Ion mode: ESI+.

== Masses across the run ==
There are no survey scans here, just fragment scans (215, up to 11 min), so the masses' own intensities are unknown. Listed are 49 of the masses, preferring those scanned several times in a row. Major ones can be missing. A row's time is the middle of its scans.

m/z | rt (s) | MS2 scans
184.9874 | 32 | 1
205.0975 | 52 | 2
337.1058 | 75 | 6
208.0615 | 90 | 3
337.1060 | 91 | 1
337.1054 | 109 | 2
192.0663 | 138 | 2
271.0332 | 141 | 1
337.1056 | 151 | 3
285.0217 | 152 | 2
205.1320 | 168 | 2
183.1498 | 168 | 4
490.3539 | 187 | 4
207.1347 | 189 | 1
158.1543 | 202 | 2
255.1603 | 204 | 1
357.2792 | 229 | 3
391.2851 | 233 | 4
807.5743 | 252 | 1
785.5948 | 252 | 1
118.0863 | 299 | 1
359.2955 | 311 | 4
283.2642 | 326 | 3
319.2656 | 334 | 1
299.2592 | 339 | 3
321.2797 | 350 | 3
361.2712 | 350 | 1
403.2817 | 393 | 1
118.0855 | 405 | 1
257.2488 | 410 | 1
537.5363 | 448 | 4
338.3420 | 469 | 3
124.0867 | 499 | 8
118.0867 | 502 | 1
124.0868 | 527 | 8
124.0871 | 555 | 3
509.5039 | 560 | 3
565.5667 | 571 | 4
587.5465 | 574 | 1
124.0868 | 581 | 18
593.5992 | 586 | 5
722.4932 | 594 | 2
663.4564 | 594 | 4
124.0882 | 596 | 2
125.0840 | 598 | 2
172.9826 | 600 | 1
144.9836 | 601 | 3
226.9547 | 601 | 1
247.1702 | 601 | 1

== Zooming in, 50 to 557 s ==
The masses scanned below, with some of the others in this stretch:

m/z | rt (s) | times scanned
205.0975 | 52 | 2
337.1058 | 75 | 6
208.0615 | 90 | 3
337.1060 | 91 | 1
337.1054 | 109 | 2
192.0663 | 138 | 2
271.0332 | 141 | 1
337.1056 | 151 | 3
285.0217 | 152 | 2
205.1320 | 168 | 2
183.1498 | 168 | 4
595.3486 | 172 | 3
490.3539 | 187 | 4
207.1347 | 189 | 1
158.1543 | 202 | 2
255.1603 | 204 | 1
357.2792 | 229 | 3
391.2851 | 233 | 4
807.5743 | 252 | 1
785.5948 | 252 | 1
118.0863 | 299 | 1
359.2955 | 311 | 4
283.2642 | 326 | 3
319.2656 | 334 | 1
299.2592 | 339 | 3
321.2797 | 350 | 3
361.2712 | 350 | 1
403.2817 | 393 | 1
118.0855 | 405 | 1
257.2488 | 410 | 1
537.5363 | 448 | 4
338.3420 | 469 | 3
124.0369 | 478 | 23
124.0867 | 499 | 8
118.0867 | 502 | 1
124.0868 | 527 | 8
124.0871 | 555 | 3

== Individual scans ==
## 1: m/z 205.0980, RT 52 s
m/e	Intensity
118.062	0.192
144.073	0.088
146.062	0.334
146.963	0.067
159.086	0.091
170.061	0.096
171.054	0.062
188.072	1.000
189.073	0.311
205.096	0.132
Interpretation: [M+H]+ of C11H12N2O2, probably Tryptophan, NC(Cc1c[nH]c2ccccc12)C(=O)O. A better scan would help confirm this.
Peak formulas, by exact mass:
  205.096: precursor
  188.072: C11H10NO2+ loss of NH3
  170.061: C11H8NO+ loss of H2O + NH3
Structure candidates for C11H12N2O2 [M+H]+, most likely first:
  Tryptophan, NC(Cc1c[nH]c2ccccc12)C(=O)O (85%)
  none of these (15%)

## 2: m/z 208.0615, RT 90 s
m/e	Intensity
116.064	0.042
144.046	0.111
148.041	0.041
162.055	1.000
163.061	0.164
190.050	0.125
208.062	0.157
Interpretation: C10H10NO4+; most likely C10H9NO4 as [M+H]+. No structure assigned. A better scan would help confirm this.
Peak formulas, by exact mass:
  208.062: precursor
  190.050: C10H8NO3+ loss of H2O
  162.055: C9H8NO2+ loss of CH2O2

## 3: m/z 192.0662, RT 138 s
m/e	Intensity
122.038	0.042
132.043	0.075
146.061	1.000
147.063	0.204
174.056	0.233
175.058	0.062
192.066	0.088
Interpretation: [M+H]+ of C10H9NO3; best candidate, uncertain: (2-oxo-2,3-dihydro-1H-indol-3-yl)acetic acid, O=C(O)CC1C(O)=Nc2ccccc21. A better scan would help confirm this.
Peak formulas, by exact mass:
  192.066: precursor
  146.061: C9H8NO+ loss of CH2O2
  132.043: C8H6NO+ loss of C2H4O2
Structure candidates for C10H9NO3 [M+H]+, most likely first:
  (2-oxo-2,3-dihydro-1H-indol-3-yl)acetic acid, O=C(O)CC1C(O)=Nc2ccccc21 (57%)
  5-hydroxyindole-3-acetic acid, O=C(O)Cc1c[nH]c2ccc(O)cc12 (4%)
  none of these (39%)

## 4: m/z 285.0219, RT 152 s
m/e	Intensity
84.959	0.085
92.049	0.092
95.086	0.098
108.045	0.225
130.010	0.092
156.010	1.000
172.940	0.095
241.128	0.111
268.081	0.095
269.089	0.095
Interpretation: Likely Sulfachloropyridazine, Nc1ccc(S(=O)(=O)Nc2ccc(Cl)nn2)cc1 or a close isomer (C10H9ClN4O2S, [M+H]+). Class: Benzene and substituted derivatives.
Peak formulas, by exact mass:
  156.010: C4H4N4OS+•
  108.045: C6H6NO+ loss of C4H4ClN3OS
  92.049: C6H6N+ loss of C4H4ClN3O2S
Structure candidates for C10H9ClN4O2S [M+H]+, most likely first:
  Sulfachloropyridazine, Nc1ccc(S(=O)(=O)Nc2ccc(Cl)nn2)cc1 (34%)
  Sulfaclozine, Nc1ccc(S(=O)(=O)Nc2cncc(Cl)n2)cc1 (33%)
  sulfachlorpyrazine, Nc1ccc(S(=O)(=O)Nc2cnc(Cl)cn2)cc1 (4%)
  none of these (29%)

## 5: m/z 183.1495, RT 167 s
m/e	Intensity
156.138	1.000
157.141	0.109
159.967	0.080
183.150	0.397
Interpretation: C10H19N2O+; most likely C10H18N2O as [M+H]+. No structure assigned. A better scan would help confirm this.
Peak formulas, by exact mass:
  183.150: precursor
  156.138: C9H18NO+ loss of HCN

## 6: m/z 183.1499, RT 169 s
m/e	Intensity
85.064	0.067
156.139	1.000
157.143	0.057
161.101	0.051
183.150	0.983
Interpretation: C10H19N2O+; most likely C10H18N2O as [M+H]+. No structure assigned. A better scan would help confirm this.
Peak formulas, by exact mass:
  183.150: precursor
  156.139: C9H18NO+ loss of HCN
  85.064: C5H9O+ loss of C5H10N2

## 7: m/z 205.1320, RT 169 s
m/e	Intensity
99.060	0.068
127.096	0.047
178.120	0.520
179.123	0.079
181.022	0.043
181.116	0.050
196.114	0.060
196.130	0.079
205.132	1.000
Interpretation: Elutes with scan 5, and together they fit one molecule, C10H18N2O, as [M+H]+ there and [M+Na]+ here. So this ion is probably C10H18N2NaO+.
Peak formulas, by exact mass:
  205.132: precursor
  178.120: C9H17NNaO+ loss of HCN

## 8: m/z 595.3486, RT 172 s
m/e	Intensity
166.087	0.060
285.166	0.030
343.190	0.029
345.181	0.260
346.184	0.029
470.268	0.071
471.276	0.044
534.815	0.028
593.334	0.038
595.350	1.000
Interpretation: Ion formula probably C33H47N4O6+. Class: Tetrapyrroles and derivatives.
Peak formulas, by exact mass:
  595.350: precursor
  471.276: C28H39O6+ loss of C5H8N4
  470.268: C31H36NO3+
  345.181: C19H25N2O4+
  166.087: C9H12NO2+

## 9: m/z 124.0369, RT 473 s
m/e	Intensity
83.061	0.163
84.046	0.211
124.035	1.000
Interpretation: Ion formula probably C4H7NNaO2+. A better scan would help confirm this.

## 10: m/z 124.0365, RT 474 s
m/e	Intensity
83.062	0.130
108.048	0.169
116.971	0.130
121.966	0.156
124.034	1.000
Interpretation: Ion formula probably C4H7NNaO2+. A better scan would help confirm this.

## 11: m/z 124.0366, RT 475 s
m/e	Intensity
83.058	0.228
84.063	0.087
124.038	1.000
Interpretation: Ion formula probably C4H7NNaO2+. A better scan would help confirm this.

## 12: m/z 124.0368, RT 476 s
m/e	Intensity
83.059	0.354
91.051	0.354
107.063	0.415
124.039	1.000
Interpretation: Ion formula probably C4H7NNaO2+. A better scan would help confirm this.

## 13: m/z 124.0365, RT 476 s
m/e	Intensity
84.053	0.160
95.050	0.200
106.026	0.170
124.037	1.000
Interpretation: Ion formula probably C4H7NNaO2+. A better scan would help confirm this.

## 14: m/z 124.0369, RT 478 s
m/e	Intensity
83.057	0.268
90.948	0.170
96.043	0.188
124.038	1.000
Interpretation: Ion formula probably C4H7NNaO2+. A better scan would help confirm this.

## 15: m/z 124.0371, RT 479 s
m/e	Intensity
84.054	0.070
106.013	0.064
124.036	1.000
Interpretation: Ion formula probably C4H7NNaO2+. A better scan would help confirm this.

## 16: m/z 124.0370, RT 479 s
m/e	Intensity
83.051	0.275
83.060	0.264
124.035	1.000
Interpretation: Ion formula probably C4H7NNaO2+. A better scan would help confirm this.

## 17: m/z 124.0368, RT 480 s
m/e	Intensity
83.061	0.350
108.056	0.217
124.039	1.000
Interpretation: Ion formula probably C4H7NNaO2+. A better scan would help confirm this.

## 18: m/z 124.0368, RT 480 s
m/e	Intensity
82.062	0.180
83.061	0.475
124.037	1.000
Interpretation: Ion formula probably C4H7NNaO2+. A better scan would help confirm this.

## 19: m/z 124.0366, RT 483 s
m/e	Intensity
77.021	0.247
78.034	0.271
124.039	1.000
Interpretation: Ion formula probably C4H7NNaO2+. A better scan would help confirm this.

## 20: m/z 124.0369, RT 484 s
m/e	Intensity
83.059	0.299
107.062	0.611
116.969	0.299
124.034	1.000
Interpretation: Ion formula probably C4H7NNaO2+. A better scan would help confirm this.

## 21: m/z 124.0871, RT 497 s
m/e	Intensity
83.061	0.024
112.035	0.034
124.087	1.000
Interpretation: The ion is C6H10N3+. A better scan would help confirm this.

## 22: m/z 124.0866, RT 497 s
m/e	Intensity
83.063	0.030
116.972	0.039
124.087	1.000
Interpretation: The ion is C6H10N3+. A better scan would help confirm this.

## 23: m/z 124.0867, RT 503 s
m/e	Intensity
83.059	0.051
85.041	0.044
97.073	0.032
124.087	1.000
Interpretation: The ion is C6H10N3+.

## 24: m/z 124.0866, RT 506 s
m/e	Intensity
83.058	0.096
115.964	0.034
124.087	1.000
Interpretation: The ion is C6H10N3+. A better scan would help confirm this.

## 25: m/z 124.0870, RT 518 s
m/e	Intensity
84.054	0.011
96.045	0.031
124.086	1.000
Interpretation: Ion formula probably C6H10N3+. A better scan would help confirm this.

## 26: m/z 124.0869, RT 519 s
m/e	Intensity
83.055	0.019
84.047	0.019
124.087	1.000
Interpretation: The ion is C6H10N3+. A better scan would help confirm this.

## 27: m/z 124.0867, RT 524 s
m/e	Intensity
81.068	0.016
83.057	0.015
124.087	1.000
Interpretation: The ion is C6H10N3+. A better scan would help confirm this.

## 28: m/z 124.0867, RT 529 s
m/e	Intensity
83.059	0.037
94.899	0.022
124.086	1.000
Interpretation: The ion is C6H10N3+. A better scan would help confirm this.
Peak formulas, by exact mass:
  124.086: precursor
  83.059: C4H7N2+ loss of C2H3N

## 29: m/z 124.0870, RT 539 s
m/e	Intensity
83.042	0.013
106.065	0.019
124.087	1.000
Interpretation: The ion is C6H10N3+. A better scan would help confirm this.

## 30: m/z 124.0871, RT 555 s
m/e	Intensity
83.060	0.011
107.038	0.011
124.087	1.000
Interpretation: The ion is C6H10N3+. A better scan would help confirm this.
Peak formulas, by exact mass:
  124.087: precursor
  83.060: C4H7N2+ loss of C2H3N

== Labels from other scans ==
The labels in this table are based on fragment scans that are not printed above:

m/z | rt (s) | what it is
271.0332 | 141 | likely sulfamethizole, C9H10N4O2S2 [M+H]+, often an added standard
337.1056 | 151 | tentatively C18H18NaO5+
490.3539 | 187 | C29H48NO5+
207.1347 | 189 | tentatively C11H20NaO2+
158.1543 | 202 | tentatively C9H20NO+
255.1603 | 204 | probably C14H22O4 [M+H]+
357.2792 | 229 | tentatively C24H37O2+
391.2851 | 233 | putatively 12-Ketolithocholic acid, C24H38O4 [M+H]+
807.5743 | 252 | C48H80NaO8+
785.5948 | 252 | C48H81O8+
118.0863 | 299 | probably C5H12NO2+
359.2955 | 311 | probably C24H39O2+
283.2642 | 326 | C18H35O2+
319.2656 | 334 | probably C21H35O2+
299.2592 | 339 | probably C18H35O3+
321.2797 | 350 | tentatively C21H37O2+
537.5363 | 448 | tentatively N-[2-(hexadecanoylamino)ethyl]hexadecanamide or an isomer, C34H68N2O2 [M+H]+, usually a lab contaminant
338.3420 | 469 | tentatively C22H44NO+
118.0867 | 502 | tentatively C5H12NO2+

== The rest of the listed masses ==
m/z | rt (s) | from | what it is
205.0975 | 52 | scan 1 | likely Tryptophan, C11H12N2O2 [M+H]+
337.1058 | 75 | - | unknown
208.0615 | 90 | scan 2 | probably C10H9NO4 [M+H]+
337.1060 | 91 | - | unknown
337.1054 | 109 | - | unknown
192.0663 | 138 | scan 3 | tentatively (2-oxo-2,3-dihydro-1H-indol-3-yl)acetic acid, C10H9NO3 [M+H]+
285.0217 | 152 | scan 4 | likely Sulfachloropyridazine or an isomer, C10H9ClN4O2S [M+H]+, often an added standard
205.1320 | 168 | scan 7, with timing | probably [M+Na]+ of the molecule that gives 183.1498 (C10H18N2O)
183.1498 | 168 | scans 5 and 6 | probably C10H18N2O [M+H]+
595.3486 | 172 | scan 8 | tentatively C33H47N4O6+
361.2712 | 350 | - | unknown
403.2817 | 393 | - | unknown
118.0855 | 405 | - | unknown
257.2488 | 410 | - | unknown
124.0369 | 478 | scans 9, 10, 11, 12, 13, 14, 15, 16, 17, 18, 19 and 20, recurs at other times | tentatively C4H7NNaO2+ (perhaps background, or a peak's tail)
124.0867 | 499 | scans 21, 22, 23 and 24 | probably C6H10N3+
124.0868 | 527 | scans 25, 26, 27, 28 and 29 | tentatively C6H10N3+
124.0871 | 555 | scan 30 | probably C6H10N3+

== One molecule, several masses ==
- At 168 s, 2 masses probably come from one molecule, C10H18N2O: 183.1498 [M+H]+ and 205.1320 [M+Na]+.